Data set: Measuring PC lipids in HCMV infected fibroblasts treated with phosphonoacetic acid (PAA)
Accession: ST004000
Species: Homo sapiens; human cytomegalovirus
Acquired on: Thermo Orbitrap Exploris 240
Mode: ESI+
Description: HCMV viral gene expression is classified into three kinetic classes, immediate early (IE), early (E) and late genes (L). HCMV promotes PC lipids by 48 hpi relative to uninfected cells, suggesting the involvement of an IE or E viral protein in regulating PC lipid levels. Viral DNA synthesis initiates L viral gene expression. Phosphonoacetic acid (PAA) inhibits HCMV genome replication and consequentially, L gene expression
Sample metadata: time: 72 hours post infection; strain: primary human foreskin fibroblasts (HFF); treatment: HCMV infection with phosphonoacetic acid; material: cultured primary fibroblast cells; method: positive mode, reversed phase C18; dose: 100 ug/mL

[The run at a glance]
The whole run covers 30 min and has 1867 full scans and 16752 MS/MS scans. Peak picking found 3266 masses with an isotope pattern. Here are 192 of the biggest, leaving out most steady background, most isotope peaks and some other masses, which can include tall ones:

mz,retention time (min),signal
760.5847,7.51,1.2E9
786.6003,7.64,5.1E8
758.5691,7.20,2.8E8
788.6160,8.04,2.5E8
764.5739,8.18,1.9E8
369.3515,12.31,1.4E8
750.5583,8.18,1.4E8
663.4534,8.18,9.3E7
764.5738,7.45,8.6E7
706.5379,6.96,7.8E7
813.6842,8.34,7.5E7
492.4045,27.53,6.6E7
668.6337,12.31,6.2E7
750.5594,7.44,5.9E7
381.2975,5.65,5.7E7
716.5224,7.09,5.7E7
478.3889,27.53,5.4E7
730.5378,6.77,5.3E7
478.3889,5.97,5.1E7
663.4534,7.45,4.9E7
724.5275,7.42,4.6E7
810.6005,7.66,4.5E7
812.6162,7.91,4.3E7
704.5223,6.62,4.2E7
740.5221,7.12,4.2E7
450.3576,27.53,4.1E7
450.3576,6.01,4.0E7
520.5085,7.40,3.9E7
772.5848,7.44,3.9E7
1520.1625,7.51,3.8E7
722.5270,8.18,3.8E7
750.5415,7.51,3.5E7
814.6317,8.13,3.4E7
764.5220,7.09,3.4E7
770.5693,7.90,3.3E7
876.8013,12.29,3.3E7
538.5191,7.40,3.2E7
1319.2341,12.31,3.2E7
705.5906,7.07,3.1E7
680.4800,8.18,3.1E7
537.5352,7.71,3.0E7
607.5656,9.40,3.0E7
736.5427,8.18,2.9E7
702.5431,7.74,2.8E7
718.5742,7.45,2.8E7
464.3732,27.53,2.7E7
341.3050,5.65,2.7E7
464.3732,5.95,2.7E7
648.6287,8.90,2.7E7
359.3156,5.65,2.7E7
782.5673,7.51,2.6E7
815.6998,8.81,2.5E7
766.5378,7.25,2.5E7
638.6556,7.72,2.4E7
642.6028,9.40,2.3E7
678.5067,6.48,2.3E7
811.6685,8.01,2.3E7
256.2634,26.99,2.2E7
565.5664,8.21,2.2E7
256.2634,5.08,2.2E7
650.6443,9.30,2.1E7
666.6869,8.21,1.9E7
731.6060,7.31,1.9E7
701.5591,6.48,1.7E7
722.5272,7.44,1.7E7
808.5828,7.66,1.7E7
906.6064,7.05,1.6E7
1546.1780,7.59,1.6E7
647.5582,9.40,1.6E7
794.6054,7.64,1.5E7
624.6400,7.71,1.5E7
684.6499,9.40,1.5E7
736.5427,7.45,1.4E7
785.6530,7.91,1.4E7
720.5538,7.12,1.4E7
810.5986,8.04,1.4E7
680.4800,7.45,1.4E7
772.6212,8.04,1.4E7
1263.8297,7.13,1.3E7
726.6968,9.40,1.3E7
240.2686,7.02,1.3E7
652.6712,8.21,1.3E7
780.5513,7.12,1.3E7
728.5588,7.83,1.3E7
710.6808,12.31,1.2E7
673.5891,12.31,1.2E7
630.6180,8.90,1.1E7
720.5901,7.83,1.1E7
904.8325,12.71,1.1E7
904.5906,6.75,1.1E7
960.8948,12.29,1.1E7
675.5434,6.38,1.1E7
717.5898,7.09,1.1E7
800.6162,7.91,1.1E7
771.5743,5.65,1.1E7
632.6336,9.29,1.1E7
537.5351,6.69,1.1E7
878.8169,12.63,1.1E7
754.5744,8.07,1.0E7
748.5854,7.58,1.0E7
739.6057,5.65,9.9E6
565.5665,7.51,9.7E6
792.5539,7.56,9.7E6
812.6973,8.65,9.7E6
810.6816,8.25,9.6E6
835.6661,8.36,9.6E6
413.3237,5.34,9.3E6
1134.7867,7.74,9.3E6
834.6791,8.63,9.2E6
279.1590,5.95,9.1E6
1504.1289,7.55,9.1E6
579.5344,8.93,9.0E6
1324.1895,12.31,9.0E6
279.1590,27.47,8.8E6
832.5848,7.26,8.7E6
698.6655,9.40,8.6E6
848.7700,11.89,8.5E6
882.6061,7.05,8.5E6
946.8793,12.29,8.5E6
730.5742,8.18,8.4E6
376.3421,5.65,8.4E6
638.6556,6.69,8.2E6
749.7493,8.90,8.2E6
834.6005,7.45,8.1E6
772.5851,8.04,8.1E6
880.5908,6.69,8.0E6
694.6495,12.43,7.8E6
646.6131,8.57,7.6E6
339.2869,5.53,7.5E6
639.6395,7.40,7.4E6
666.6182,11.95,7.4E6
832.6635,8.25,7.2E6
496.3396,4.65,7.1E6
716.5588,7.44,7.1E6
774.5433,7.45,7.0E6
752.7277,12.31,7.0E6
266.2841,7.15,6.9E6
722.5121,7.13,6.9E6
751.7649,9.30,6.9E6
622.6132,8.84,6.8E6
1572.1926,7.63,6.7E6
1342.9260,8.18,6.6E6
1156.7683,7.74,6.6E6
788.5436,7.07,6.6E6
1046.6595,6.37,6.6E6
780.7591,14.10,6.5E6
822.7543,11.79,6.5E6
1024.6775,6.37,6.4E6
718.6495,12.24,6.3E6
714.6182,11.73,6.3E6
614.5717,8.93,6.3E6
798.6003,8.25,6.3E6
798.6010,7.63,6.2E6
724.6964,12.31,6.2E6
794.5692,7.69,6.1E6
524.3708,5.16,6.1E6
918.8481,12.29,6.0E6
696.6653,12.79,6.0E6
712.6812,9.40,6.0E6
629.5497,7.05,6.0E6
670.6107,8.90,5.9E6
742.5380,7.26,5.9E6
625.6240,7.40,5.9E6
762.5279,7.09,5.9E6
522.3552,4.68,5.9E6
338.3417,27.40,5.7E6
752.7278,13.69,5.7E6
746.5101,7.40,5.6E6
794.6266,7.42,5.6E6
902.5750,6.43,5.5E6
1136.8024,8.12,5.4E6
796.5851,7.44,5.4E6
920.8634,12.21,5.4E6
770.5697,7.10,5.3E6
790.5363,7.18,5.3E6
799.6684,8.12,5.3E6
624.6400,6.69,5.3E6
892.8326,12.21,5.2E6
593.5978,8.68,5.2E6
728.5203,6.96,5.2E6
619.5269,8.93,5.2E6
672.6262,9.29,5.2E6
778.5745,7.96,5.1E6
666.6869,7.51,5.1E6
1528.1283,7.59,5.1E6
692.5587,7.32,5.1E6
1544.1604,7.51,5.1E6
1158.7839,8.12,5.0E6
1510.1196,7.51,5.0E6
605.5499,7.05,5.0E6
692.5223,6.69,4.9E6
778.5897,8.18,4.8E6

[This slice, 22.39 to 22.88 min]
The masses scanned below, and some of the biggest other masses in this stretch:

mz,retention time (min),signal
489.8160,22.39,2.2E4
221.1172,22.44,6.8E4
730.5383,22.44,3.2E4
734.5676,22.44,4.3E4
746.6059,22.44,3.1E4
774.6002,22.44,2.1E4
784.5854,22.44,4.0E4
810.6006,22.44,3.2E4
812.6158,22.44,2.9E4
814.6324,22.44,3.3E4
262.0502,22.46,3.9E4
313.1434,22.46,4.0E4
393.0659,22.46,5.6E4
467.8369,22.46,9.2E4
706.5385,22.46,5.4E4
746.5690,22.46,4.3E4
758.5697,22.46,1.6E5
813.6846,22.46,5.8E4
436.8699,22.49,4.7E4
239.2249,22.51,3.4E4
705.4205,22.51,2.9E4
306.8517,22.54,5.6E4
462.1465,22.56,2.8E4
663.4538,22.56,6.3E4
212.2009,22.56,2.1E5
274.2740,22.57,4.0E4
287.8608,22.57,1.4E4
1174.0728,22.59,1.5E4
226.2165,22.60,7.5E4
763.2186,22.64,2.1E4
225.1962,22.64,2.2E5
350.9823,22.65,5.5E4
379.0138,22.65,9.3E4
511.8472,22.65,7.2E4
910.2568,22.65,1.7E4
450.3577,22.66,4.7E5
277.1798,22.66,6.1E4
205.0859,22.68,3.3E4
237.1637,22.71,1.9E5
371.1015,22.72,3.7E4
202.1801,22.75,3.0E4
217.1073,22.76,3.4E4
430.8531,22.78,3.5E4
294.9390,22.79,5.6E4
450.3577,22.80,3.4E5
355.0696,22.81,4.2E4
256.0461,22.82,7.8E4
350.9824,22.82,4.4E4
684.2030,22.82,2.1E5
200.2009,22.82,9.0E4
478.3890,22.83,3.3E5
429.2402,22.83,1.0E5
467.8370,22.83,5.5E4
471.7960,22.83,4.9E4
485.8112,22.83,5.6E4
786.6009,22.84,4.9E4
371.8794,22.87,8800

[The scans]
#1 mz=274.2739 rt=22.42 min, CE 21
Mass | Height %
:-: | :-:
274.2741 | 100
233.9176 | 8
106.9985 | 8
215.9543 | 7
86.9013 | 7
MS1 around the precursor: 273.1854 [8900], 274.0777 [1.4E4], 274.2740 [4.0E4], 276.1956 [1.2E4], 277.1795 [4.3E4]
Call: Best ion formula, uncertain: C16H36NO2+.

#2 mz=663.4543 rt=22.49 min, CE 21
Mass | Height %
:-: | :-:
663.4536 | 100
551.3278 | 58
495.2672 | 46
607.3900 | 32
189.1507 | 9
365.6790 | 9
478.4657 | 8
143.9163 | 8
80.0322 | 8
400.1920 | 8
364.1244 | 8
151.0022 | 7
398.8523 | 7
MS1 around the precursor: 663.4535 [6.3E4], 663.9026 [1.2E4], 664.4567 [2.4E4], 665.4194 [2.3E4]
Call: Likely Tris(2,4-di-tert-butylphenyl)phosphate, CC(C)(C)c1ccc(OP(=O)(Oc2ccc(C(C)(C)C)cc2C(C)(C)C)Oc2ccc(C(C)(C)C)cc2C(C)(C)C)c(C(C)(C)C)c1 or a close isomer (C42H63O4P, [M+H]+).
Ranked candidates for C42H63O4P [M+H]+: 0.38 Tris(2,4-di-tert-butylphenyl)phosphate, CC(C)(C)c1ccc(OP(=O)(Oc2ccc(C(C)(C)C)cc2C(C)(C)C)Oc2ccc(C(C)(C)C)cc2C(C)(C)C)c(C(C)(C)C)c1; 0.04 tris(3,5-ditert-butylphenyl) phosphate, CC(C)(C)c1cc(OP(=O)(Oc2cc(C(C)(C)C)cc(C(C)(C)C)c2)Oc2cc(C(C)(C)C)cc(C(C)(C)C)c2)cc(C(C)(C)C)c1; 0.58 none of these
Annotated peaks: 495.2672 C30H40O4P+; 551.3278 C34H48O4P+; 607.3900 C38H56O4P+; 663.4536 precursor

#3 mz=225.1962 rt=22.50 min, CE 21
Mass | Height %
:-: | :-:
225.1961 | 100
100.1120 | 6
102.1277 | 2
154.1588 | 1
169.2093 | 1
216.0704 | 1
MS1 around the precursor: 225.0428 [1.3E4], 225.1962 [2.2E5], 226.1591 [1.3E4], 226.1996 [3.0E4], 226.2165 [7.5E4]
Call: Composition C13H25N2O+; not identified further.
Ranked candidates for C13H24N2O [M+H]+: 0.36 Dicyclohexylurea, O=C(NC1CCCCC1)NC1CCCCC1; 0.64 none of these
Annotated peaks: 100.1120 C6H14N+; 102.1277 C6H16N+; 154.1588 C10H20N+; 225.1961 precursor

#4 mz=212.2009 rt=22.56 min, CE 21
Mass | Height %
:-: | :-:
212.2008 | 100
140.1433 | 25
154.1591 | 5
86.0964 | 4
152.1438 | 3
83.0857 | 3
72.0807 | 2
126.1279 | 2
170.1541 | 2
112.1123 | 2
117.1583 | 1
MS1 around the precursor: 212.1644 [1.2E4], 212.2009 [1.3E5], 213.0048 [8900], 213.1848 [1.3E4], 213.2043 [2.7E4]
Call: Composition C13H26NO+; not identified further.
Annotated peaks: 72.0807 C4H10N+; 83.0857 C6H11+; 86.0964 C5H12N+; 112.1123 C7H14N+; 126.1279 C8H16N+; 140.1433 C9H18N+; 152.1438 C10H18N+; 154.1591 C10H20N+; 170.1541 C10H20NO+; 212.2008 precursor

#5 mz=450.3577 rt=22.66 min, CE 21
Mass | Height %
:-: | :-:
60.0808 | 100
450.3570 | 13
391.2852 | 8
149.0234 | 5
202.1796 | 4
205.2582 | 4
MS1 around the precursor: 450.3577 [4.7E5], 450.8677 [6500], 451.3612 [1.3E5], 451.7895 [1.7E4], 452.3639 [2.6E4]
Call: Composition C27H48NO4+; not identified further.
Annotated peaks: 60.0808 C3H10N+; 149.0234 C8H5O3+; 202.1796 C11H24NO2+; 391.2852 C24H39O4+; 450.3570 precursor

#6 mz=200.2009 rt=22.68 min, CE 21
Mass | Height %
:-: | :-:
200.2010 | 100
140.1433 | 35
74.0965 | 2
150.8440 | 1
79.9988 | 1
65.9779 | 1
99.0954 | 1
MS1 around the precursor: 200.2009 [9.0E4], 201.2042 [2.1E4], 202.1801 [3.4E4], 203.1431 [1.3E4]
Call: Composition C12H26NO+; not identified further.
Annotated peaks: 74.0965 C4H12N+; 140.1433 C9H18N+; 200.2010 precursor

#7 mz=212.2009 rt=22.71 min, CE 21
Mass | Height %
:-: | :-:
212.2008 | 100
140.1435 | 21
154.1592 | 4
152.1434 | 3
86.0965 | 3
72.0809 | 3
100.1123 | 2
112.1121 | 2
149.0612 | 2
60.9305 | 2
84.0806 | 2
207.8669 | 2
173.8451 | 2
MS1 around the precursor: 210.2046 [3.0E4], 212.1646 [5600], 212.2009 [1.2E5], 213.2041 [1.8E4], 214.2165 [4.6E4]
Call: Composition C13H26NO+; not identified further.
Annotated peaks: 72.0809 C4H10N+; 84.0806 C5H10N+; 86.0965 C5H12N+; 100.1123 C6H14N+; 112.1121 C7H14N+; 140.1435 C9H18N+; 152.1434 C10H18N+; 154.1592 C10H20N+; 212.2008 precursor

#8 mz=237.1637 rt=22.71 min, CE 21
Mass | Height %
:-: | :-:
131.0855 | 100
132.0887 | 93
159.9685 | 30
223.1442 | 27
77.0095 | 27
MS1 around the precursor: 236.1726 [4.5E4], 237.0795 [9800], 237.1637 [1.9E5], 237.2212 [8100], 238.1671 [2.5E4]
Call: Composition C18H21+; not identified further. A better scan would help confirm this. Some main peaks are unassigned, so the spectrum may be mixed.

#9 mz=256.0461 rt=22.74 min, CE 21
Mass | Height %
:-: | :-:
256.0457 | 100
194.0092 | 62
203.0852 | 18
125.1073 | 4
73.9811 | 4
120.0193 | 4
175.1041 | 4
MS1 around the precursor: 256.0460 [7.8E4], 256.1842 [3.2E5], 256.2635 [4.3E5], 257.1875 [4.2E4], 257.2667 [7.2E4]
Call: Composition C11H14NO2S2+; not identified further. A better scan would help confirm this. The spectrum may be mixed.
Annotated peaks: 194.0092 C9H8NS2+; 256.0457 precursor

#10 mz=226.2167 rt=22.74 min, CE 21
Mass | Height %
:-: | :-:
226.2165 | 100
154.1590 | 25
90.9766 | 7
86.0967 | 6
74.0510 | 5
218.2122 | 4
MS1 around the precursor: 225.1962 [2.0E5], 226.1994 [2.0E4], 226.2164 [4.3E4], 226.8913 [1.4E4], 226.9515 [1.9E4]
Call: Composition C14H28NO+; not identified further.
Annotated peaks: 86.0967 C5H12N+; 154.1590 C10H20N+; 226.2165 precursor

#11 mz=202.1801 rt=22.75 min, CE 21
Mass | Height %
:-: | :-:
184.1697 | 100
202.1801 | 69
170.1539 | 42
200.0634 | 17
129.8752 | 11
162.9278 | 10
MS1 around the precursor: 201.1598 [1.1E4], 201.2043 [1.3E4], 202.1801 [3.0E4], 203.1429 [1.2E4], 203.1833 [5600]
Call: C11H24NO2+; most likely C11H23NO2 as [M+H]+. No structure assigned.
Ranked candidates for C11H23NO2 [M+H]+: 0.19 11-aminoundecanoicacid, NCCCCCCCCCCC(=O)O; 0.81 none of these
Annotated peaks: 170.1539 C10H20NO+; 184.1697 C11H22NO+; 202.1801 precursor

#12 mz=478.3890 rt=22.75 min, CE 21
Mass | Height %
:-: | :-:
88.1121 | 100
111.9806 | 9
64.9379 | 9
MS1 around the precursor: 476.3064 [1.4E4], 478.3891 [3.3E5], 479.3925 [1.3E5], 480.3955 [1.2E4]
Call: Best ion formula, uncertain: C29H52NO4+. Likely class: Steroids and steroid derivatives.
Annotated peaks: 88.1121 C5H14N+

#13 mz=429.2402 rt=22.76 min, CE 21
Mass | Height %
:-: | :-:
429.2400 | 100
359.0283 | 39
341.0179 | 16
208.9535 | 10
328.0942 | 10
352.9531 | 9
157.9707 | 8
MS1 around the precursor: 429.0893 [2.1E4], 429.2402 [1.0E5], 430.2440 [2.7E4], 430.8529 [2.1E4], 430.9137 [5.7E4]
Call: Likely siloxane background ion. A better scan would help confirm this.

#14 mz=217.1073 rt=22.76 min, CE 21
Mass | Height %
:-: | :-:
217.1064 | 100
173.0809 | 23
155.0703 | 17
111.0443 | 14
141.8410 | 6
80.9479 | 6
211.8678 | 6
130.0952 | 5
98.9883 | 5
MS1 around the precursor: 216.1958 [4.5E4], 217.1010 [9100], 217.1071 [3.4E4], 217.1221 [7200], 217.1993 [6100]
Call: Best ion formula, uncertain: C10H17O5+. This spectrum alone may not be enough to confirm it.
Ranked candidates: 0.10 bis(2-hydroxyethyl) hexanedioate, O=C(CCCCC(=O)OCCO)OCCO as [M+H-H2O]+; 0.10 Lactone G (AA-DEG), O=C1CCCCC(=O)OCCOCCO1 as [M+H]+; 0.07 6-[2-(2-hydroxyethoxy)ethoxy]-6-oxohexanoic acid, O=C(O)CCCCC(=O)OCCOCCO as [M+H-H2O]+; 0.73 none of these
Annotated peaks: 111.0443 C6H7O2+; 155.0703 C8H11O3+; 173.0809 C8H13O4+; 217.1064 precursor

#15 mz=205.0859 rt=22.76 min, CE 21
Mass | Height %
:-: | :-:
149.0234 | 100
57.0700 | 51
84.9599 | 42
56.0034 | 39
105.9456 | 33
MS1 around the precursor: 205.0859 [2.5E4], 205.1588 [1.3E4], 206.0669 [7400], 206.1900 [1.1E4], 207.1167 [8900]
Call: Composition C12H13O3+; not identified further.
Annotated peaks: 57.0700 C4H9+; 149.0234 C8H5O3+

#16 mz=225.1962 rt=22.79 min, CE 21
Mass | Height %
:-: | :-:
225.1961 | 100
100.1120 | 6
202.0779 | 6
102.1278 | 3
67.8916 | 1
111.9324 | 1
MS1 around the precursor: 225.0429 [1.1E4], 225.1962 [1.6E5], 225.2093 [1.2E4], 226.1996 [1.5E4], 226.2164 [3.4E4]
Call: C13H25N2O+; most likely C13H24N2O as [M+H]+. No structure assigned.
Ranked candidates for C13H24N2O [M+H]+: 0.36 Dicyclohexylurea, O=C(NC1CCCCC1)NC1CCCCC1; 0.64 none of these
Annotated peaks: 100.1120 C6H14N+; 102.1278 C6H16N+; 225.1961 precursor

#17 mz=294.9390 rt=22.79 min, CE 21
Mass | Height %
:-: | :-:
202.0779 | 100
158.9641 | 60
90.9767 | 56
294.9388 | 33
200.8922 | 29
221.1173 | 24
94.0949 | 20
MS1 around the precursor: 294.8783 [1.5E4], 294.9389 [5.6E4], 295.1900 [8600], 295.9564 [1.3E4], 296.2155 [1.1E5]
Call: Likely salt cluster ion.

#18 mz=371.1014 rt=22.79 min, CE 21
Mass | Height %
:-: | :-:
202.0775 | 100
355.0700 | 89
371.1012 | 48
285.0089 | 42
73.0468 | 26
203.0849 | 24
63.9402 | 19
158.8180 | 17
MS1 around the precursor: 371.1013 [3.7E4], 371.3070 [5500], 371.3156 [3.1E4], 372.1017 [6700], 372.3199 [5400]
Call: Likely siloxane background ion.

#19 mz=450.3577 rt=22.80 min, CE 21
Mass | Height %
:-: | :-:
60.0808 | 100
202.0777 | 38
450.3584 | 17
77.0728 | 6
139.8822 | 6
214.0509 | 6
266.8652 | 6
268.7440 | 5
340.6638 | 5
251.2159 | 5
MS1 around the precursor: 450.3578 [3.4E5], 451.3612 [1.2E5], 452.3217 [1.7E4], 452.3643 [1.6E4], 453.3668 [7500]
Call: Composition C27H48NO4+; not identified further. A better scan would help confirm this.
Annotated peaks: 60.0808 C3H10N+; 450.3584 precursor

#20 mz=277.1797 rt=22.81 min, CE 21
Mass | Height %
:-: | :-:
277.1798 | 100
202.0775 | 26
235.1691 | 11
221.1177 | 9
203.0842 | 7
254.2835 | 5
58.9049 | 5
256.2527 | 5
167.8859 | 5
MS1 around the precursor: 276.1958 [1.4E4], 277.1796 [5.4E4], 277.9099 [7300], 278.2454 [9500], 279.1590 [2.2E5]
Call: Composition C17H25O3+; not identified further. A better scan would help confirm this.

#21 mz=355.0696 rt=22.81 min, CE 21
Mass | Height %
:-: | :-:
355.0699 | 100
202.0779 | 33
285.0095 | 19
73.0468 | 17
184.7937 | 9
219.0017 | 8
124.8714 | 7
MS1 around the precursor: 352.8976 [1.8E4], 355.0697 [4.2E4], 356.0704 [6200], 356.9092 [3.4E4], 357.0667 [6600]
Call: Likely siloxane background ion. A better scan would help confirm this.

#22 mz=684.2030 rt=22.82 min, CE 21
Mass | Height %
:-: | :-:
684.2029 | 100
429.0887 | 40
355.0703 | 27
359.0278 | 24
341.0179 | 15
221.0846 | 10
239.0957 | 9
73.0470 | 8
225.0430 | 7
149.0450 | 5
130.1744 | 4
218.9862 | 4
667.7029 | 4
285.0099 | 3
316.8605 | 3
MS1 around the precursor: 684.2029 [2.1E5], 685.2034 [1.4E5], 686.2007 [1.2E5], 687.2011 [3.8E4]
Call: Likely siloxane background ion.

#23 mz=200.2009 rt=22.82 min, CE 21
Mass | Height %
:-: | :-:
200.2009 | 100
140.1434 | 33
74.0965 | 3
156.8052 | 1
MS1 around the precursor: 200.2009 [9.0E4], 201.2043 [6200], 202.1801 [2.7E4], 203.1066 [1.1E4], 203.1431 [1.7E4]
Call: C12H26NO+; most likely C12H25NO as [M+H]+. No structure assigned.
Annotated peaks: 74.0965 C4H12N+; 140.1434 C9H18N+; 200.2009 precursor

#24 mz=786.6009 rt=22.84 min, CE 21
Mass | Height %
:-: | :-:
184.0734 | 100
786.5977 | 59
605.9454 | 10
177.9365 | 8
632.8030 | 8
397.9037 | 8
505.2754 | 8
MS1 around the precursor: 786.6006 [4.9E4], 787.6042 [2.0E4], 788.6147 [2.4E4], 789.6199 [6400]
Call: Fragments are those of a phosphatidylcholine. Mass fits PC 36:2, C44H84NO8P, as [M+H]+. Only the total of carbons and double bonds is known.
Annotated peaks: 184.0734 C5H15NO4P+; 786.5977 precursor

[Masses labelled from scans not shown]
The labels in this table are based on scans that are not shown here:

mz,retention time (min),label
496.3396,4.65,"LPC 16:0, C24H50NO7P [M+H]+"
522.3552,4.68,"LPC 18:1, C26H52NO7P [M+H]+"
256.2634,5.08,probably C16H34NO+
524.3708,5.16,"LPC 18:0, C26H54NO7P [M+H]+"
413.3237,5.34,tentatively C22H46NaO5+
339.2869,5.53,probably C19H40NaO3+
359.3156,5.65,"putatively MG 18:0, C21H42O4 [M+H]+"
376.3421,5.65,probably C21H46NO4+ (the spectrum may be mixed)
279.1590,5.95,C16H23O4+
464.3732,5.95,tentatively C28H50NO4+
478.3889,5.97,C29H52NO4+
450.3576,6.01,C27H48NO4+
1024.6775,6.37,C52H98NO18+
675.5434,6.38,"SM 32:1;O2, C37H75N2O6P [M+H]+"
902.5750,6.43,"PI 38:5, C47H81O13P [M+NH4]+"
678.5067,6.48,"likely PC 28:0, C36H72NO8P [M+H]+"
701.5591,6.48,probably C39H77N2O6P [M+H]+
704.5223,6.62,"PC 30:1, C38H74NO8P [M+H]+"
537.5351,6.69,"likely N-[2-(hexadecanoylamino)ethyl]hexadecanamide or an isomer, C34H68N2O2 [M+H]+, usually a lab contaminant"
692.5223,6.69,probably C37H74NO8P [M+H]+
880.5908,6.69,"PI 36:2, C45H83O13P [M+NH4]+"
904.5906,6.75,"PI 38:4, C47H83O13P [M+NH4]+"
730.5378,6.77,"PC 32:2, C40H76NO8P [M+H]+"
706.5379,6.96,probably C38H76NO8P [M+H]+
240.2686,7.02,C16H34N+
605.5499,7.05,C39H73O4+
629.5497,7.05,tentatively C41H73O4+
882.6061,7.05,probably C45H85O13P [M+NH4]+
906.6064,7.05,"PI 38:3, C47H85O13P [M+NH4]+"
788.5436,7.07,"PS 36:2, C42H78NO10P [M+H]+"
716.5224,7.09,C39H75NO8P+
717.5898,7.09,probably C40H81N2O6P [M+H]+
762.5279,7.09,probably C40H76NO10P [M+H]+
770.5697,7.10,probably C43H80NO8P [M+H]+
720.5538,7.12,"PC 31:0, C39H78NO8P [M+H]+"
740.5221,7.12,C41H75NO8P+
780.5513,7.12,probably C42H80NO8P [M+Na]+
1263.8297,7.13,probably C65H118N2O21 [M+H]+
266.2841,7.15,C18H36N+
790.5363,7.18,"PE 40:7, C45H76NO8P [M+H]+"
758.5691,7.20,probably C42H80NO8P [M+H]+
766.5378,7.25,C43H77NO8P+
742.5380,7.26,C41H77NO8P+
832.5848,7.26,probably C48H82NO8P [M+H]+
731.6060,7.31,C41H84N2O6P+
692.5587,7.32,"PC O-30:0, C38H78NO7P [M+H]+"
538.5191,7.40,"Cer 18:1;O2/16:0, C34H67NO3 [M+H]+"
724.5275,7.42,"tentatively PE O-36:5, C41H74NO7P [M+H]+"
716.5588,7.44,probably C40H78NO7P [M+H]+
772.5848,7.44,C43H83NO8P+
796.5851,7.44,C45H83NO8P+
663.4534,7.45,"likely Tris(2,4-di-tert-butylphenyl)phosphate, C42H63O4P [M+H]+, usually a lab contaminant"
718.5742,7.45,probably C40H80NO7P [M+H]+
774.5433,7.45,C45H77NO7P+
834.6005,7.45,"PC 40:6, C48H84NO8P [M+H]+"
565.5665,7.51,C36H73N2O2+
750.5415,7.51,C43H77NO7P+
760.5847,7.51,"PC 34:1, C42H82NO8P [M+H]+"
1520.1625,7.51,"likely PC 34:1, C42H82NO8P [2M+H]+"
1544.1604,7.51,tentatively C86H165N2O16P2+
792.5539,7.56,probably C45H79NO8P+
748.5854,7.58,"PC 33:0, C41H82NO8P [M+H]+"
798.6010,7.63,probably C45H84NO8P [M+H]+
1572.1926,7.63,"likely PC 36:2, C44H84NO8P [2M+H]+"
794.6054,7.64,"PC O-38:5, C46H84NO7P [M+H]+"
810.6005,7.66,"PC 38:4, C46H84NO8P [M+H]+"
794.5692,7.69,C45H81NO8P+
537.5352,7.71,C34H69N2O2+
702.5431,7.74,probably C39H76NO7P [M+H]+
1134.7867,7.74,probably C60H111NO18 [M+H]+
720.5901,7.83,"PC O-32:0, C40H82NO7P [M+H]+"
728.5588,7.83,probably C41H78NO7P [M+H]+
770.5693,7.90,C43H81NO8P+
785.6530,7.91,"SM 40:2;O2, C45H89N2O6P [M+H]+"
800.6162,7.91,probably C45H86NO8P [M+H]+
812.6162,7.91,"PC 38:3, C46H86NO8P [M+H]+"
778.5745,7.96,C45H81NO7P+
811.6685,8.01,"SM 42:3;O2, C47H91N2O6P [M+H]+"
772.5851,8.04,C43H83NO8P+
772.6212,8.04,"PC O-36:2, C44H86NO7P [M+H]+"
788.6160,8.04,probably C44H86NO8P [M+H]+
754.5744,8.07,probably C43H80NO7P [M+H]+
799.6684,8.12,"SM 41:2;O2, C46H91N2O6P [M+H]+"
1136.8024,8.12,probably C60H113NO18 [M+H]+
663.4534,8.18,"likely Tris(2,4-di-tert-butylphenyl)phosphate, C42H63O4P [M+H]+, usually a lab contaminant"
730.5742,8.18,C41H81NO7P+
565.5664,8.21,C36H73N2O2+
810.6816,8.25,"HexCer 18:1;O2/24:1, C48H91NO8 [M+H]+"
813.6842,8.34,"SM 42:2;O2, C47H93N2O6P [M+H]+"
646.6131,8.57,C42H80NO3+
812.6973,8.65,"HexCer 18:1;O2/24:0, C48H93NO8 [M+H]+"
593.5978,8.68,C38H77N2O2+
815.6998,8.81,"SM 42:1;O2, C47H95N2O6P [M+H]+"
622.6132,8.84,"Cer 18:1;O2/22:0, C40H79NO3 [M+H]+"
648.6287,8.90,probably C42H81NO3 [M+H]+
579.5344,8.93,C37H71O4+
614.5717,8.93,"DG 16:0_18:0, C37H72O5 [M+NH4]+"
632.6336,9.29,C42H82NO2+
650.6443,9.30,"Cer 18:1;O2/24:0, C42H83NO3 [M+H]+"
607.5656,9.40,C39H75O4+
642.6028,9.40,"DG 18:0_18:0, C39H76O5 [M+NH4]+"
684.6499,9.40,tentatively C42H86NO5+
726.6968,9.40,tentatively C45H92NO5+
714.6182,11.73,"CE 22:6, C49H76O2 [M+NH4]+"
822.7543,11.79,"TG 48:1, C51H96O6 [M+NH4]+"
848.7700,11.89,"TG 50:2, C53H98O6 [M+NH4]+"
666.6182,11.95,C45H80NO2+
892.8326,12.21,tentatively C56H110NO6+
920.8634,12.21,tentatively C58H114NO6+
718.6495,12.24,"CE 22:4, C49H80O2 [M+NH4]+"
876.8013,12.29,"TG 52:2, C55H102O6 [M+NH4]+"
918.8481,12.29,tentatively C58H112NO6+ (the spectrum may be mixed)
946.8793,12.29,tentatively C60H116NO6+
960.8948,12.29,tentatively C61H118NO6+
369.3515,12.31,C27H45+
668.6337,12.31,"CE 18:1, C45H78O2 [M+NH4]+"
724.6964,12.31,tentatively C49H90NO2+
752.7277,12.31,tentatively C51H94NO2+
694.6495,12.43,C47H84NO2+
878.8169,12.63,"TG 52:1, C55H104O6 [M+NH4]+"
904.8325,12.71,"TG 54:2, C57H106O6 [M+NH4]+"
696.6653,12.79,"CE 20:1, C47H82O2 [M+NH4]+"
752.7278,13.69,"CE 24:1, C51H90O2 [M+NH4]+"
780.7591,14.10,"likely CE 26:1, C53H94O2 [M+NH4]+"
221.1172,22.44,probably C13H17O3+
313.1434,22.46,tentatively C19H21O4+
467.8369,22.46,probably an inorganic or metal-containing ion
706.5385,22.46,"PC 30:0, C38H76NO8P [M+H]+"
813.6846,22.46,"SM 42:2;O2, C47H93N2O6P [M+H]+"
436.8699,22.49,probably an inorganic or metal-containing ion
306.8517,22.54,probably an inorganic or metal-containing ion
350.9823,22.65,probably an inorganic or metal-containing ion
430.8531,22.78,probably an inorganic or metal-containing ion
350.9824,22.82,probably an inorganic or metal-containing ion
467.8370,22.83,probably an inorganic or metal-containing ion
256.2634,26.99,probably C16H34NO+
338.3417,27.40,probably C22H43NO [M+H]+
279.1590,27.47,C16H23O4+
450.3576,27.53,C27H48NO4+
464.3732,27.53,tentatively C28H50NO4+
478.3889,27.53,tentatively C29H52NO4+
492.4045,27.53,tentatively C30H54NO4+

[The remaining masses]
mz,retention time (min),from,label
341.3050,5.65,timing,probably [M+H-H2O]+ of the molecule that gives 359.3156 (putatively MG 18:0)
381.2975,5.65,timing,probably [M+Na]+ of the molecule that gives 359.3156 (putatively MG 18:0)
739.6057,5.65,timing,probably [2M+Na]+ of the molecule that gives 359.3156 (putatively MG 18:0)
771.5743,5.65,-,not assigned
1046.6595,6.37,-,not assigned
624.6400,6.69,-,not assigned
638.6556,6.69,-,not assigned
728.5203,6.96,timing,probably [M+Na]+ of the molecule that gives 706.5379 (C38H76NO8P)
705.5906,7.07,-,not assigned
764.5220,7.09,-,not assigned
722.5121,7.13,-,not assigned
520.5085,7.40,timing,probably [M+H-H2O]+ of the molecule that gives 538.5191 (Cer 18:1;O2/16:0)
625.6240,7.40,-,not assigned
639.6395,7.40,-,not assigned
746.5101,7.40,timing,probably [M+Na]+ of the molecule that gives 724.5275 (tentatively PE O-36:5)
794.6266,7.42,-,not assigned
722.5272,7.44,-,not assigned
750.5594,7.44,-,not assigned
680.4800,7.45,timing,"probably [M+NH4]+ of the molecule that gives 663.4534 (likely Tris(2,4-di-tert-butylphenyl)phosphate), usually a lab contaminant"
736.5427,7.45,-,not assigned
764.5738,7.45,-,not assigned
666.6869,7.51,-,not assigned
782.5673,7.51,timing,probably [M+Na]+ of the molecule that gives 760.5847 (PC 34:1)
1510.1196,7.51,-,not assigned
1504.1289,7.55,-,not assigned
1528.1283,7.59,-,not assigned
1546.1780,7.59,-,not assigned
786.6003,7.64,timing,probably [M+H]+ of the molecule that gives 1572.1926 (likely PC 36:2)
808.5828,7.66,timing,probably [M+Na]+ of the molecule that gives 1572.1926 (likely PC 36:2)
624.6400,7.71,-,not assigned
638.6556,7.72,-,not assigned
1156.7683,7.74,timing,probably [M+Na]+ of the molecule that gives 1134.7867 (C60H111NO18)
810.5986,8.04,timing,probably [M+Na]+ of the molecule that gives 788.6160 (C44H86NO8P)
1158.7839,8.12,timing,probably [M+Na]+ of the molecule that gives 1136.8024 (C60H113NO18)
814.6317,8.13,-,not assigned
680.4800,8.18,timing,"probably [M+NH4]+ of the molecule that gives 663.4534 (likely Tris(2,4-di-tert-butylphenyl)phosphate), usually a lab contaminant"
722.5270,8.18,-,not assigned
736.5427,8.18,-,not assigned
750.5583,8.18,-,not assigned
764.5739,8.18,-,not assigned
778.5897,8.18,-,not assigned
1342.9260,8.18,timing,"probably [2M+NH4]+ of the molecule that gives 663.4534 (likely Tris(2,4-di-tert-butylphenyl)phosphate), usually a lab contaminant"
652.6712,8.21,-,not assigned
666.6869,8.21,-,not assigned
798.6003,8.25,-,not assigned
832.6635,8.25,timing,probably [M+Na]+ of the molecule that gives 810.6816 (HexCer 18:1;O2/24:1)
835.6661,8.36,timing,probably [M+Na]+ of the molecule that gives 813.6842 (SM 42:2;O2)
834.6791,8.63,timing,probably [M+Na]+ of the molecule that gives 812.6973 (HexCer 18:1;O2/24:0)
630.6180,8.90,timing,probably [M+H-H2O]+ of the molecule that gives 648.6287 (C42H81NO3)
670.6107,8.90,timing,probably [M+Na]+ of the molecule that gives 648.6287 (C42H81NO3)
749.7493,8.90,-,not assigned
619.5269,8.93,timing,probably [M+Na]+ of the molecule that gives 614.5717 (DG 16:0_18:0)
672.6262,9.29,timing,probably [M+Na]+ of the molecule that gives 650.6443 (Cer 18:1;O2/24:0)
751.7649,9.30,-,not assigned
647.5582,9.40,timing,probably [M+Na]+ of the molecule that gives 642.6028 (DG 18:0_18:0)
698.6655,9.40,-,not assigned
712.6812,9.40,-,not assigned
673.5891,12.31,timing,probably [M+Na]+ of the molecule that gives 668.6337 (CE 18:1)
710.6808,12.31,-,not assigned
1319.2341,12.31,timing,probably [2M+NH4]+ of the molecule that gives 668.6337 (CE 18:1)
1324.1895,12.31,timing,probably [2M+Na]+ of the molecule that gives 668.6337 (CE 18:1)
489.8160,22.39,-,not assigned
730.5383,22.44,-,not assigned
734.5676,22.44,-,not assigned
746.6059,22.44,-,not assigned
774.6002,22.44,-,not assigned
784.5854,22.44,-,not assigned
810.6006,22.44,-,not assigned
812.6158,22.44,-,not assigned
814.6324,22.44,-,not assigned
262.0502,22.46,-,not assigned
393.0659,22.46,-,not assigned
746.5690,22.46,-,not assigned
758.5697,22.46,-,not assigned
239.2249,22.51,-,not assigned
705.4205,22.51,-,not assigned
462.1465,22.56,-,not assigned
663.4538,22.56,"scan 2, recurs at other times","likely Tris(2,4-di-tert-butylphenyl)phosphate or an isomer, C42H63O4P [M+H]+, usually a lab contaminant (perhaps background, or a peak's tail)"
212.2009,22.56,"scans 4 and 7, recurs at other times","C13H26NO+ (perhaps background, or a peak's tail)"
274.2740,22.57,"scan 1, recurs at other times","tentatively C16H36NO2+ (perhaps background, or a peak's tail)"
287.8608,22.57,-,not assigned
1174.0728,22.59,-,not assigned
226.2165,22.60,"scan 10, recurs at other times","C14H28NO+ (perhaps background, or a peak's tail)"
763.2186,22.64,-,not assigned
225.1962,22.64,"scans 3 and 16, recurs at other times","probably C13H24N2O [M+H]+ (perhaps background, or a peak's tail)"
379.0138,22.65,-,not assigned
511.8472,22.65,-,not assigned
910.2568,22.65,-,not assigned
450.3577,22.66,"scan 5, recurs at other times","C27H48NO4+ (perhaps background, or a peak's tail)"
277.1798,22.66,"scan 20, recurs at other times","probably C17H25O3+ (perhaps background, or a peak's tail)"
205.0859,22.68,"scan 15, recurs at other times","C12H13O3+ (perhaps background, or a peak's tail)"
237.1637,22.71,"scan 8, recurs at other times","probably C18H21+ (the spectrum may be mixed) (perhaps background, or a peak's tail)"
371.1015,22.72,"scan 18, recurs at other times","probably a siloxane background ion (perhaps background, or a peak's tail)"
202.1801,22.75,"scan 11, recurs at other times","probably C11H23NO2 [M+H]+ (perhaps background, or a peak's tail)"
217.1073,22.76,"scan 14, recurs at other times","tentatively C10H17O5+ (perhaps background, or a peak's tail)"
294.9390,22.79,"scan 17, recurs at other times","probably a salt cluster ion (perhaps background, or a peak's tail)"
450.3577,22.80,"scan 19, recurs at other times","probably C27H48NO4+ (perhaps background, or a peak's tail)"
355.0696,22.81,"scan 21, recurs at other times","probably a siloxane background ion (perhaps background, or a peak's tail)"
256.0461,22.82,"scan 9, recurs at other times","probably C11H14NO2S2+ (the spectrum may be mixed) (perhaps background, or a peak's tail)"
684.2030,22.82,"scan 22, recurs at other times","probably a siloxane background ion (perhaps background, or a peak's tail)"
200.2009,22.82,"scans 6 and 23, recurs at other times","probably C12H25NO [M+H]+ (perhaps background, or a peak's tail)"
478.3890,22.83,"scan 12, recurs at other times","tentatively C29H52NO4+ (perhaps background, or a peak's tail)"
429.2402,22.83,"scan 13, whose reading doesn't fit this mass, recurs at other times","not assigned (perhaps background, or a peak's tail)"
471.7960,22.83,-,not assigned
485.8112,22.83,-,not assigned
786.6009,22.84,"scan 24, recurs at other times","PC 36:2, C44H84NO8P [M+H]+ (perhaps background, or a peak's tail)"
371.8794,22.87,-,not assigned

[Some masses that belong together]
- At 5.65 min, 4 masses probably come from one molecule, putatively MG 18:0 (C21H42O4): 359.3156 [M+H]+, 381.2975 [M+Na]+, 341.3050 [M+H-H2O]+ and 739.6057 [2M+Na]+.
- At 6.96 min, 2 masses probably come from one molecule, C38H76NO8P: 706.5379 [M+H]+ and 728.5203 [M+Na]+.
- At 7.40 min, 2 masses probably come from one molecule, Cer 18:1;O2/16:0 (C34H67NO3): 538.5191 [M+H]+ and 520.5085 [M+H-H2O]+.
- At 7.42 min, 2 masses probably come from one molecule, tentatively PE O-36:5 (C41H74NO7P): 724.5275 [M+H]+ and 746.5101 [M+Na]+.
- At 7.45 min, 2 masses probably come from one molecule, likely Tris(2,4-di-tert-butylphenyl)phosphate (C42H63O4P), usually a lab contaminant: 663.4534 [M+H]+ and 680.4800 [M+NH4]+.
- At 7.51 min, 2 masses probably come from one molecule, PC 34:1 (C42H82NO8P): 760.5847 [M+H]+ and 782.5673 [M+Na]+.
- At 7.63 min, 3 masses probably come from one molecule, likely PC 36:2 (C44H84NO8P): 1572.1926 [2M+H]+, 786.6003 [M+H]+ and 808.5828 [M+Na]+.
- At 7.74 min, 2 masses probably come from one molecule, C60H111NO18: 1134.7867 [M+H]+ and 1156.7683 [M+Na]+.
- At 8.04 min, 2 masses probably come from one molecule, C44H86NO8P: 788.6160 [M+H]+ and 810.5986 [M+Na]+.
- At 8.12 min, 2 masses probably come from one molecule, C60H113NO18: 1136.8024 [M+H]+ and 1158.7839 [M+Na]+.
- At 8.18 min, 3 masses probably come from one molecule, likely Tris(2,4-di-tert-butylphenyl)phosphate (C42H63O4P), usually a lab contaminant: 663.4534 [M+H]+, 680.4800 [M+NH4]+ and 1342.9260 [2M+NH4]+.
- At 8.25 min, 2 masses probably come from one molecule, HexCer 18:1;O2/24:1 (C48H91NO8): 810.6816 [M+H]+ and 832.6635 [M+Na]+.
- At 8.34 min, 2 masses probably come from one molecule, SM 42:2;O2 (C47H93N2O6P): 813.6842 [M+H]+ and 835.6661 [M+Na]+.
- At 8.65 min, 2 masses probably come from one molecule, HexCer 18:1;O2/24:0 (C48H93NO8): 812.6973 [M+H]+ and 834.6791 [M+Na]+.
- At 8.90 min, 3 masses probably come from one molecule, C42H81NO3: 648.6287 [M+H]+, 670.6107 [M+Na]+ and 630.6180 [M+H-H2O]+.
- At 8.93 min, 2 masses probably come from one molecule, DG 16:0_18:0 (C37H72O5): 614.5717 [M+NH4]+ and 619.5269 [M+Na]+.
- At 9.30 min, 2 masses probably come from one molecule, Cer 18:1;O2/24:0 (C42H83NO3): 650.6443 [M+H]+ and 672.6262 [M+Na]+.
- At 9.40 min, 2 masses probably come from one molecule, DG 18:0_18:0 (C39H76O5): 642.6028 [M+NH4]+ and 647.5582 [M+Na]+.
- At 12.31 min, 4 masses probably come from one molecule, CE 18:1 (C45H78O2): 668.6337 [M+NH4]+, 673.5891 [M+Na]+, 1324.1895 [2M+Na]+ and 1319.2341 [2M+NH4]+.